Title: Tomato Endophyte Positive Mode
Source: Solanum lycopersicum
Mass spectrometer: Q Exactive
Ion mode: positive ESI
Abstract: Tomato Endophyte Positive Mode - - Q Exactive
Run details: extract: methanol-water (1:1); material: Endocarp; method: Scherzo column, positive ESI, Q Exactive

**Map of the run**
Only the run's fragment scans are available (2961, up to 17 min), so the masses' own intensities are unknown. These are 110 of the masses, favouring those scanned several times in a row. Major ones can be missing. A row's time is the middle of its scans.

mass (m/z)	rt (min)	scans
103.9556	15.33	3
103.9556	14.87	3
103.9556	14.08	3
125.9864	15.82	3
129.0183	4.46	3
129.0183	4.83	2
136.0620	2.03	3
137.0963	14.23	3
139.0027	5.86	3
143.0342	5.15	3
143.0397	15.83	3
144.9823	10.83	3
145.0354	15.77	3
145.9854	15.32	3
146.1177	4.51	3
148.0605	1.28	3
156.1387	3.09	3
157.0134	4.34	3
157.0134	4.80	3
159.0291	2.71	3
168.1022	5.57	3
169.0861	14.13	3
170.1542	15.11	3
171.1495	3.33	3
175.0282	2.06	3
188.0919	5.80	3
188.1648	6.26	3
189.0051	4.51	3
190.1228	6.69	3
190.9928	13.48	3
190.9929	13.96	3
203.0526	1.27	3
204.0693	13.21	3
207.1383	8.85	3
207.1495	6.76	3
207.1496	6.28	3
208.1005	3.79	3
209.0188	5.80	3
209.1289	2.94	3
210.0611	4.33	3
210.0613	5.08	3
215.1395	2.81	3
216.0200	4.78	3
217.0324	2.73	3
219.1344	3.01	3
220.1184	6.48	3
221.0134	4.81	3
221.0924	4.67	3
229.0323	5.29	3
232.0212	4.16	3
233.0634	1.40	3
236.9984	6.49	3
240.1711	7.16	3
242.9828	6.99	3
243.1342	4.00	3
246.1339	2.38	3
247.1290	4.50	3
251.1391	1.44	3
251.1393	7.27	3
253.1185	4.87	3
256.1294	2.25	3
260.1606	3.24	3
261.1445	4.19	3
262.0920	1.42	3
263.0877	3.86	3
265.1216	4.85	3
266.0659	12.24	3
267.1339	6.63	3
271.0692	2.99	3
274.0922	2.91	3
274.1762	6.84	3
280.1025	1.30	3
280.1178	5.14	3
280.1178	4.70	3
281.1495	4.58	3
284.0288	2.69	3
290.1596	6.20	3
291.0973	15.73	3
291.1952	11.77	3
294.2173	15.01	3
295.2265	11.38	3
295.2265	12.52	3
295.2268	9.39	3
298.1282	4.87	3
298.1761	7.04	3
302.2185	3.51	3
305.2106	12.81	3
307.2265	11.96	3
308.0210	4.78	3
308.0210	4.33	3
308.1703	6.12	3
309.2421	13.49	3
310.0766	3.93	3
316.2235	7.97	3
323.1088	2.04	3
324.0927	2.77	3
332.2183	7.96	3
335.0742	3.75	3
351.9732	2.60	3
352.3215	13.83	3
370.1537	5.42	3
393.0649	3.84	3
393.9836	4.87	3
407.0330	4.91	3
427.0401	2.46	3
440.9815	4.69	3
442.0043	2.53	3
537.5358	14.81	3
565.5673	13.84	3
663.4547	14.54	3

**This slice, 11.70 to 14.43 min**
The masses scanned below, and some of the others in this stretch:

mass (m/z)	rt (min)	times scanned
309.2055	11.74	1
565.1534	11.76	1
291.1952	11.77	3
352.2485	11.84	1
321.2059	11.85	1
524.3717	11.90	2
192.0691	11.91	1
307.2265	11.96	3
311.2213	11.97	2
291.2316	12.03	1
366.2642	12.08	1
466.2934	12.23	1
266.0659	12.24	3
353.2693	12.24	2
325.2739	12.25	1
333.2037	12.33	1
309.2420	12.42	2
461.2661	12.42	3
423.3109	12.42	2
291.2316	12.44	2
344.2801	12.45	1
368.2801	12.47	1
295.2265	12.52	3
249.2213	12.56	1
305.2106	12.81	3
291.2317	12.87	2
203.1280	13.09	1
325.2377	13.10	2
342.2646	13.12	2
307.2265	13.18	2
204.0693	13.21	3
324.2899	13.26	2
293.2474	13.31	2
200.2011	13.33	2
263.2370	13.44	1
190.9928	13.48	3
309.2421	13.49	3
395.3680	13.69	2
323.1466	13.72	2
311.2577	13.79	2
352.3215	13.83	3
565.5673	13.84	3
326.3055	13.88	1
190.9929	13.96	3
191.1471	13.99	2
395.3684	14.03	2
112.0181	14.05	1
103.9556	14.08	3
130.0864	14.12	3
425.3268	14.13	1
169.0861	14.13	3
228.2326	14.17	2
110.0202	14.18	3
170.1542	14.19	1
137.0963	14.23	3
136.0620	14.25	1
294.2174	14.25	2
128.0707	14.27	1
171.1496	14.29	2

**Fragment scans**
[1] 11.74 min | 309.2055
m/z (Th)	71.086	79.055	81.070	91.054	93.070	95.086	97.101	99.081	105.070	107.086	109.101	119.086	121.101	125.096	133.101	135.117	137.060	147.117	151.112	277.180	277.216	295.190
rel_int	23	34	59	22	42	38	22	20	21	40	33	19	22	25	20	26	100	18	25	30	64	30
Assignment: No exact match. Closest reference: FA 18:3;O ([M+H]+ 295.2268), shifted by +13.9793 (+O -H2). So [M+H]+ of C18H28O4. The link is tentative.
Annotated peaks:
- 151.112 C10H15O+
- 147.117 C11H15+
- 137.060 C8H9O2+
- 135.117 C10H15+
- 133.101 C10H13+
- 125.096 C8H13O+
- 121.101 C9H13+
- 119.086 C9H11+
- 109.101 C8H13+
- 107.086 C8H11+
- 105.070 C8H9+
- 99.081 C6H11O+
- 97.101 C7H13+
- 95.086 C7H11+
- 93.070 C7H9+
- 91.054 C7H7+
- 81.070 C6H9+
- 79.055 C6H7+
- 71.086 C5H11+

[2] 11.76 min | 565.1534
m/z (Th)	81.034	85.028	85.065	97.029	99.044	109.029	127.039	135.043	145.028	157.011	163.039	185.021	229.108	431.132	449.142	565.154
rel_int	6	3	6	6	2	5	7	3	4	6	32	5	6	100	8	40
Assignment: Likely formula C24H30O14 ([M+Na]+, ion C24H30NaO14+).
Annotated peaks:
- 565.154 C24H30NaO14+ precursor
- 449.142 C20H26NaO10+
- 431.132 C20H24NaO9+
- 229.108 C11H17O5+
- 185.021 C9H6NaO3+
- 163.039 C9H7O3+
- 157.011 C4H6NaO5+
- 127.039 C6H7O3+
- 109.029 C6H5O2+
- 97.029 C5H5O2+
- 85.065 C5H9O+
- 81.034 C5H5O+

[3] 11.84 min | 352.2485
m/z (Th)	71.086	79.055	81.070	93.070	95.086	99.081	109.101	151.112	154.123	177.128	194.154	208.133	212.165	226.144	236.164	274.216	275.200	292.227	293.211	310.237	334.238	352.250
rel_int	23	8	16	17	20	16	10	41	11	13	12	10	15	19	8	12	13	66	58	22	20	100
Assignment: Composition C20H34NO4+; not identified further.
Annotated peaks:
- 352.250 C20H34NO4+ precursor
- 334.238 C20H32NO3+ (loss of H2O)
- 310.237 C18H32NO3+ (loss of C2H2O)
- 293.211 C18H29O3+ (loss of C2H5NO)
- 292.227 C18H30NO2+ (loss of C2H4O2)
- 274.216 C18H28NO+ (loss of C2H6O3)
- 226.144 C12H20NO3+
- 212.165 C12H22NO2+
- 208.133 C12H18NO2+
- 194.154 C12H20NO+
- 177.128 C12H17O+
- 154.123 C9H16NO+
- 151.112 C10H15O+
- 109.101 C8H13+
- 99.081 C6H11O+
- 95.086 C7H11+
- 93.070 C7H9+
- 81.070 C6H9+
- 79.055 C6H7+
- 71.086 C5H11+

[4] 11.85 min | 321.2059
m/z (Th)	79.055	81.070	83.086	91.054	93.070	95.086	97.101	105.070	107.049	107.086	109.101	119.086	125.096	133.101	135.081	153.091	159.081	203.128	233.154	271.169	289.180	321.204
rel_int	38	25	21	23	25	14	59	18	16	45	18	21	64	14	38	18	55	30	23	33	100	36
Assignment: Likely formula C19H28O4 ([M+H]+, ion C19H29O4+).
Annotated peaks:
- 321.204 C19H29O4+ precursor
- 289.180 C18H25O3+ (loss of CH4O)
- 271.169 C18H23O2+
- 233.154 C15H21O2+ (loss of C4H8O2)
- 203.128 C10H19O4+
- 159.081 C11H11O+
- 153.091 C9H13O2+
- 135.081 C9H11O+
- 133.101 C10H13+
- 125.096 C8H13O+
- 119.086 C9H11+
- 109.101 C8H13+
- 107.086 C8H11+
- 107.049 C7H7O+
- 105.070 C8H9+
- 97.101 C7H13+
- 95.086 C7H11+
- 93.070 C7H9+
- 91.054 C7H7+
- 83.086 C6H11+
- 81.070 C6H9+
- 79.055 C6H7+

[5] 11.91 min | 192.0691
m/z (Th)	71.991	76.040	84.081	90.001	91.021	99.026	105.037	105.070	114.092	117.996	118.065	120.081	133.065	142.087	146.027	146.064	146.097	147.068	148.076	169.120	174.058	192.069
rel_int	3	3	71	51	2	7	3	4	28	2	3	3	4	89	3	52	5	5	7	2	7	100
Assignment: Likely formula C7H13NO3S ([M+H]+, ion C7H14NO3S+).
Annotated peaks:
- 192.069 C7H14NO3S+ precursor
- 174.058 C7H12NO2S+ (loss of H2O)
- 146.064 C6H12NOS+ (loss of CH2O2)
- 142.087 C7H12NO2+ (loss of H2OS)
- 114.092 C6H12NO+ (loss of CH2O2S)
- 99.026 C5H7S+ (loss of C2H7NO3)
- 90.001 C2H4NOS+
- 84.081 C5H10N+

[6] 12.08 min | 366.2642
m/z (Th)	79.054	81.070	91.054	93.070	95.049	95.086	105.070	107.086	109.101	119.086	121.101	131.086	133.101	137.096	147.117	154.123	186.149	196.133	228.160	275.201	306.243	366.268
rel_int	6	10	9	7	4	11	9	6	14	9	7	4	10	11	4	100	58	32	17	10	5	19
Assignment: Composition C21H36NO4+; not identified further.
Annotated peaks:
- 366.268 C21H36NO4+ precursor
- 306.243 C19H32NO2+ (loss of C2H4O2)
- 275.201 C18H27O2+ (loss of C3H9NO2)
- 228.160 C12H22NO3+
- 196.133 C11H18NO2+
- 186.149 C10H20NO2+
- 154.123 C9H16NO+
- 147.117 C11H15+
- 137.096 C9H13O+
- 133.101 C10H13+
- 131.086 C10H11+
- 121.101 C9H13+
- 119.086 C9H11+
- 109.101 C8H13+
- 107.086 C8H11+
- 105.070 C8H9+
- 95.086 C7H11+
- 95.049 C6H7O+
- 93.070 C7H9+
- 91.054 C7H7+
- 81.070 C6H9+
- 79.054 C6H7+

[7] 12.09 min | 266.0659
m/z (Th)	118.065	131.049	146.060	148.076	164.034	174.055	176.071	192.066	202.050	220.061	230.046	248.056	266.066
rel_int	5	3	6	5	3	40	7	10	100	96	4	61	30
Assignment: Likely formula C12H11NO6 ([M+H]+, ion C12H12NO6+).
Annotated peaks:
- 266.066 C12H12NO6+ precursor
- 248.056 C12H10NO5+ (loss of H2O)
- 230.046 C12H8NO4+ (loss of 2 H2O)
- 220.061 C11H10NO4+ (loss of CH2O2)
- 202.050 C11H8NO3+ (loss of CH2O2 + H2O)
- 192.066 C10H10NO3+ (loss of C2H2O3)
- 176.071 C10H10NO2+ (loss of C2H2O4)
- 174.055 C10H8NO2+ (loss of C2H4O4)
- 148.076 C9H10NO+
- 146.060 C9H8NO+
- 118.065 C8H8N+

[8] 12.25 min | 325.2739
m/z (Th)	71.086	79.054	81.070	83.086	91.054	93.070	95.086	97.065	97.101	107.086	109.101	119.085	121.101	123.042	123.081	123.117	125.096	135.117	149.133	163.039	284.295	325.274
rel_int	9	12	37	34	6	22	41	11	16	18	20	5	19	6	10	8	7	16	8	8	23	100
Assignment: Composition C20H37O3+; not identified further.
Annotated peaks:
- 325.274 C20H37O3+ precursor
- 149.133 C11H17+
- 135.117 C10H15+
- 125.096 C8H13O+
- 123.117 C9H15+
- 123.081 C8H11O+
- 121.101 C9H13+
- 119.085 C9H11+
- 109.101 C8H13+
- 107.086 C8H11+
- 97.101 C7H13+
- 97.065 C6H9O+
- 95.086 C7H11+
- 93.070 C7H9+
- 91.054 C7H7+
- 83.086 C6H11+
- 81.070 C6H9+
- 79.054 C6H7+
- 71.086 C5H11+

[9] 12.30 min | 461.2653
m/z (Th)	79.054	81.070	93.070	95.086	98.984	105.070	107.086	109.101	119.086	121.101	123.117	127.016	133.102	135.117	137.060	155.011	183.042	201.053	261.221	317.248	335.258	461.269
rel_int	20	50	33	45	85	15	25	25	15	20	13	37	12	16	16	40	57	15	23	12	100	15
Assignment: Likely formula C23H41O7P ([M+H]+, ion C23H42O7P+).
Annotated peaks:
- 461.269 C23H42O7P+ precursor
- 335.258 C21H35O3+
- 317.248 C21H33O2+
- 261.221 C18H29O+
- 201.053 C5H14O6P+
- 183.042 C5H12O5P+
- 155.011 C3H8O5P+
- 137.060 C8H9O2+
- 135.117 C10H15+
- 133.102 C10H13+
- 127.016 C2H8O4P+
- 123.117 C9H15+
- 121.101 C9H13+
- 119.086 C9H11+
- 109.101 C8H13+
- 107.086 C8H11+
- 105.070 C8H9+
- 98.984 H4O4P+
- 95.086 C7H11+
- 93.070 C7H9+
- 81.070 C6H9+
- 79.054 C6H7+
Chance of each structure for C23H41O7P [M+H]+:
- 0.43 CCC=CCC=CCC=CCCCCCCCC(=O)OCC(O)COP(=O)(O)OCC
- 0.04 CCC=CCC=CCC=CCCCCCCCC(=O)OC(CO)COP(=O)(O)OCC (in silico)
- 0.53 other

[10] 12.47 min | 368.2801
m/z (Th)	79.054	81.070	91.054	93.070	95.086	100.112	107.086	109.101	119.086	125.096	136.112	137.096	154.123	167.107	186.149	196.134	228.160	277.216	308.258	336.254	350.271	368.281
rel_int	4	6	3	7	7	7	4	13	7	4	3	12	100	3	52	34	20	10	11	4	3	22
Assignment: Composition C21H38NO4+; not identified further.
Annotated peaks:
- 368.281 C21H38NO4+ precursor
- 308.258 C19H34NO2+ (loss of C2H4O2)
- 277.216 C18H29O2+ (loss of C3H9NO2)
- 228.160 C12H22NO3+
- 196.134 C11H18NO2+
- 186.149 C10H20NO2+
- 154.123 C9H16NO+
- 137.096 C9H13O+
- 119.086 C9H11+
- 109.101 C8H13+
- 100.112 C6H14N+
- 95.086 C7H11+
- 93.070 C7H9+
- 81.070 C6H9+

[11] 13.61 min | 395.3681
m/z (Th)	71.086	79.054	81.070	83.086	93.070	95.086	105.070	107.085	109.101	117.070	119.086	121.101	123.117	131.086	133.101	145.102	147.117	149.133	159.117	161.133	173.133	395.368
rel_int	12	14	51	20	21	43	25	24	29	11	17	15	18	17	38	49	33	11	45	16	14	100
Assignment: Likely formula C29H50O2 ([M+H-2H2O]+, ion C29H47+).
Annotated peaks:
- 395.368 C29H47+ precursor
- 173.133 C13H17+
- 161.133 C12H17+
- 159.117 C12H15+
- 149.133 C11H17+
- 147.117 C11H15+
- 145.102 C11H13+
- 133.101 C10H13+
- 131.086 C10H11+
- 123.117 C9H15+
- 121.101 C9H13+
- 119.086 C9H11+
- 117.070 C9H9+
- 109.101 C8H13+
- 107.085 C8H11+
- 105.070 C8H9+
- 95.086 C7H11+
- 93.070 C7H9+
- 83.086 C6H11+
- 81.070 C6H9+
- 79.054 C6H7+
- 71.086 C5H11+

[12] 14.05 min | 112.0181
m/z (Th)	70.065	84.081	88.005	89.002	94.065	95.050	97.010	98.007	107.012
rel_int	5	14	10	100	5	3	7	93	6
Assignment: No confident match or formula.

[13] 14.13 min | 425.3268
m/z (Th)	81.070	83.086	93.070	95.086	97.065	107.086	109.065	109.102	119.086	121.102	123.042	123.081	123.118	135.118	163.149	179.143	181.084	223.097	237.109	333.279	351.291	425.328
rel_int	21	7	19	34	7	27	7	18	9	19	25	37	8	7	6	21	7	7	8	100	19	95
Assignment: Likely formula C25H44O5 ([M+H]+, ion C25H45O5+).
Annotated peaks:
- 425.328 C25H45O5+ precursor
- 351.291 C22H39O3+ (loss of C3H6O2)
- 333.279 C22H37O2+ (loss of C3H8O3)
- 223.097 C12H15O4+
- 179.143 C12H19O+
- 163.149 C12H19+
- 135.118 C10H15+
- 123.118 C9H15+
- 123.081 C8H11O+
- 121.102 C9H13+
- 119.086 C9H11+
- 109.102 C8H13+
- 109.065 C7H9O+
- 107.086 C8H11+
- 97.065 C6H9O+
- 95.086 C7H11+
- 93.070 C7H9+
- 83.086 C6H11+
- 81.070 C6H9+
Chance of each structure for C25H44O5 [M+H]+:
- 0.08 CCCCCc1oc(CCCCCCCCCCC(=O)OCC(O)CO)c(C)c1C (in silico)
- 0.03 CCCCCc1oc(CCCCCCCCCCC(=O)OC(CO)CO)c(C)c1C (in silico)
- 0.89 other

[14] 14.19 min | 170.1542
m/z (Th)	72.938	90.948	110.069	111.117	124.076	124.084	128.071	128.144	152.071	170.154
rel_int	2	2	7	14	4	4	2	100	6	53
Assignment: Likely formula C10H19NO ([M+H]+, ion C10H20NO+). This scan alone may not settle the call.
Annotated peaks:
- 170.154 C10H20NO+ precursor
- 128.144 C8H18N+ (loss of C2H2O)
- 111.117 C8H15+ (loss of C2H5NO)

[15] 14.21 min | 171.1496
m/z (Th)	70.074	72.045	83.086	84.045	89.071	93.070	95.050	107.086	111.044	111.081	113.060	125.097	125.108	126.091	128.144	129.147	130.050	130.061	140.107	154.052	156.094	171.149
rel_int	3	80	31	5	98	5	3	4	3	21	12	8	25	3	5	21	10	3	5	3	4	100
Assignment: Tentatively 3-Cyclohexyl-1,1-dimethylurea, CN(C)C(=O)NC1CCCCC1 (C9H18N2O, [M+H]+).
Annotated peaks:
- 171.149 C9H19N2O+ precursor
- 140.107 C8H14NO+ (loss of CH5N)
- 128.144 C8H18N+ (loss of HNCO)
- 125.108 C7H13N2+ (loss of C2H6O)
- 125.097 C8H13O+ (loss of CH6N2)
- 111.081 C7H11O+ (loss of C2H8N2)
- 107.086 C8H11+
- 93.070 C7H9+
- 89.071 C3H9N2O+ (loss of C6H10)
- 84.045 C4H6NO+ (loss of C5H13N)
- 83.086 C6H11+ (loss of C3H8N2O)
- 72.045 C3H6NO+ (loss of C6H13N)
Chance of each structure for C9H18N2O [M+H]+:
- 0.62 3-Cyclohexyl-1,1-dimethylurea, CN(C)C(=O)NC1CCCCC1
- 0.38 other

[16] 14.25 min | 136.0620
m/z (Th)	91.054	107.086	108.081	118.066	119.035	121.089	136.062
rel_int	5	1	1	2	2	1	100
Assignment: Composition C5H6N5+; not identified further.

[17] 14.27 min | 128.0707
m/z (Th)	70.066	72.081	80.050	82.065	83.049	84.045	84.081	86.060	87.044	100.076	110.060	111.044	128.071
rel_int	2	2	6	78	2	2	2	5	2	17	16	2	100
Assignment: Composition C6H10NO2+; not identified further.
Annotated peaks:
- 128.071 C6H10NO2+ precursor
- 110.060 C6H8NO+ (loss of H2O)
- 100.076 C5H10NO+ (loss of CO)
- 86.060 C4H8NO+ (loss of C2H2O)
- 82.065 C5H8N+ (loss of CH2O2)
- 80.050 C5H6N+ (loss of CH4O2)

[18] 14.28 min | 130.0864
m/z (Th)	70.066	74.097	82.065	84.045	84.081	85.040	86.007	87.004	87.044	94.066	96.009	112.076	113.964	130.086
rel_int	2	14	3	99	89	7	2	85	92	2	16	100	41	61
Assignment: Likely formula C6H11NO2 ([M+H]+, ion C6H12NO2+).
Annotated peaks:
- 130.086 C6H12NO2+ precursor
- 112.076 C6H10NO+ (loss of H2O)
- 87.044 C4H7O2+ (loss of C2H5N)
- 84.081 C5H10N+ (loss of CH2O2)
- 84.045 C4H6NO+ (loss of C2H6O)
- 74.097 C4H12N+ (loss of C2O2)

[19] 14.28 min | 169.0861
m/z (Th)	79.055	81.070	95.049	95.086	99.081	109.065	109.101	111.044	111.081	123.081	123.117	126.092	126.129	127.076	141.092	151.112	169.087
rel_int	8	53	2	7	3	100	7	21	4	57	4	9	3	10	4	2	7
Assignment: Composition C9H13O3+; not identified further.
Annotated peaks:
- 169.087 C9H13O3+ precursor
- 127.076 C7H11O2+ (loss of C2H2O)
- 123.081 C8H11O+ (loss of CH2O2)
- 111.044 C6H7O2+ (loss of C3H6O)
- 109.065 C7H9O+ (loss of C2H4O2)
- 95.086 C7H11+ (loss of C2H2O3)
- 81.070 C6H9+ (loss of C3H4O3)
- 79.055 C6H7+ (loss of C3H6O3)
Chance of each structure for C9H12O3 [M+H]+:
- 0.15 3-methyl-2-(3-oxobutyl)-2H-furan-5-one, CC(=O)CCC1OC(=O)C=C1C
- 0.04 Epoxyoxophorone, CC1(C)CC(=O)C2OC2(C)C1=O
- 0.03 2-(3-oxobutyl)cyclopentane-1,3-dione, CC(=O)CCC1C(=O)CCC1=O
- 0.03 CC(=O)CCC1=C(C)COC1=O (in silico)
- 0.75 other

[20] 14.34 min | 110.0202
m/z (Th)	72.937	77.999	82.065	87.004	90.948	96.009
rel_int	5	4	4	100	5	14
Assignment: Likely inorganic or metal-containing ion.

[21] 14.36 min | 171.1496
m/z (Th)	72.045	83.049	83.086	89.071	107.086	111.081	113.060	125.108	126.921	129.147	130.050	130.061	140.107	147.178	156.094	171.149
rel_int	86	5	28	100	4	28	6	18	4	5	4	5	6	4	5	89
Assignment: Tentatively 3-Cyclohexyl-1,1-dimethylurea, CN(C)C(=O)NC1CCCCC1 (C9H18N2O, [M+H]+).
Annotated peaks:
- 171.149 C9H19N2O+ precursor
- 140.107 C8H14NO+ (loss of CH5N)
- 125.108 C7H13N2+ (loss of C2H6O)
- 111.081 C7H11O+ (loss of C2H8N2)
- 107.086 C8H11+
- 89.071 C3H9N2O+ (loss of C6H10)
- 83.086 C6H11+ (loss of C3H8N2O)
- 83.049 C5H7O+ (loss of C4H12N2)
- 72.045 C3H6NO+ (loss of C6H13N)
Chance of each structure for C9H18N2O [M+H]+:
- 0.64 3-Cyclohexyl-1,1-dimethylurea, CN(C)C(=O)NC1CCCCC1
- 0.36 other

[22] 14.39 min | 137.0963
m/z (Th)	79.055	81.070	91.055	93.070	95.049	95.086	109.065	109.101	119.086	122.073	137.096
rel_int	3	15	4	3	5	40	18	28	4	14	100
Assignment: Composition C9H13O+; not identified further.
Annotated peaks:
- 137.096 C9H13O+ precursor
- 122.073 C8H10O+•
- 119.086 C9H11+ (loss of H2O)
- 109.101 C8H13+ (loss of CO)
- 109.065 C7H9O+ (loss of C2H4)
- 95.086 C7H11+ (loss of C2H2O)
- 95.049 C6H7O+ (loss of C3H6)
- 93.070 C7H9+ (loss of C2H4O)
- 91.055 C7H7+ (loss of C2H6O)
- 81.070 C6H9+ (loss of C3H4O)
- 79.055 C6H7+ (loss of C3H6O)

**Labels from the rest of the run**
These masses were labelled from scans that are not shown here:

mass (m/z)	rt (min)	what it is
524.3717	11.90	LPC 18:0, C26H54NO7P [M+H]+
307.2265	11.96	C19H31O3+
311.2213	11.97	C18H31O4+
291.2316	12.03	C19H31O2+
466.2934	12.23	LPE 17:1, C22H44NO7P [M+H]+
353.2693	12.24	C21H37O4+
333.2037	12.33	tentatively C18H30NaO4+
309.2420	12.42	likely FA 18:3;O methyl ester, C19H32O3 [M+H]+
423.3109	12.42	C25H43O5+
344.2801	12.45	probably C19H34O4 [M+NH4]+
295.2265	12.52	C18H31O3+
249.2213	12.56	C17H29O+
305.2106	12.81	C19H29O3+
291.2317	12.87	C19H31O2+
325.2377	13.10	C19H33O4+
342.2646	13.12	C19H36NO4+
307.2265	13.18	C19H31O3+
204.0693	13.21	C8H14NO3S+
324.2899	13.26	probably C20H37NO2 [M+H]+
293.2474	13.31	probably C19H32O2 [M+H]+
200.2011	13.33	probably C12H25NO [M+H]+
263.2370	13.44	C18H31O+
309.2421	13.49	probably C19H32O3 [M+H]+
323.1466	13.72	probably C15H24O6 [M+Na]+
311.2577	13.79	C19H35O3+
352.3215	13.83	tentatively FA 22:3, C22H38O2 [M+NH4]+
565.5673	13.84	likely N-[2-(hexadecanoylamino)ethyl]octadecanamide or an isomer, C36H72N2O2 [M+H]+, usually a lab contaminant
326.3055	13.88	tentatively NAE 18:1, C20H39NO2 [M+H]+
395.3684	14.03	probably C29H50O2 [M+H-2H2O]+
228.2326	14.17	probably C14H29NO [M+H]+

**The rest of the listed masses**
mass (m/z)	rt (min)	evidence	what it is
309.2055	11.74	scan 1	probably C18H28O4 [M+H]+
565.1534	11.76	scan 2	probably C24H30O14 [M+Na]+
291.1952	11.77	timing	probably [M+H-H2O]+ of the molecule that gives 309.2055 (C18H28O4)
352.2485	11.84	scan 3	C20H34NO4+
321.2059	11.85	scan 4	probably C19H28O4 [M+H]+
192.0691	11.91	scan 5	probably C7H13NO3S [M+H]+
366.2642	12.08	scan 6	C21H36NO4+
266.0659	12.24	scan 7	probably C12H11NO6 [M+H]+
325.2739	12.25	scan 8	C20H37O3+
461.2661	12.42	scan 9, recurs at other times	probably C23H41O7P [M+H]+ (perhaps background, or a peak's tail)
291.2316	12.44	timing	probably [M+H-H2O]+ of the molecule that gives 309.2420 (likely FA 18:3;O methyl ester)
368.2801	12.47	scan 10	C21H38NO4+
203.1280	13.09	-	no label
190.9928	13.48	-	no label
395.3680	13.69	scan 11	probably C29H50O2 [M+H-2H2O]+
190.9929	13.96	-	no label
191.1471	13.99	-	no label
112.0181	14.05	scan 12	no label
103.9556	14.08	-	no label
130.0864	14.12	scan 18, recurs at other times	probably C6H11NO2 [M+H]+ (perhaps background, or a peak's tail)
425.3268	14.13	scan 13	probably C25H44O5 [M+H]+
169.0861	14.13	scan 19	C9H13O3+
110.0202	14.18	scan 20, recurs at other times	probably an inorganic or metal-containing ion (perhaps background, or a peak's tail)
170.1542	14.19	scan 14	probably C10H19NO [M+H]+
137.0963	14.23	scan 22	C9H13O+
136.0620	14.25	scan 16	probably C5H6N5+
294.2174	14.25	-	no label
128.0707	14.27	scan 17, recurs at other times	C6H10NO2+ (perhaps background, or a peak's tail)
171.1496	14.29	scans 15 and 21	tentatively 3-Cyclohexyl-1,1-dimethylurea, C9H18N2O [M+H]+

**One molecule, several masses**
- At 11.74 min, 2 masses probably come from one molecule, C18H28O4: 309.2055 [M+H]+ and 291.1952 [M+H-H2O]+.
- At 12.42 min, 2 masses probably come from one molecule, likely FA 18:3;O methyl ester (C19H32O3): 309.2420 [M+H]+ and 291.2316 [M+H-H2O]+.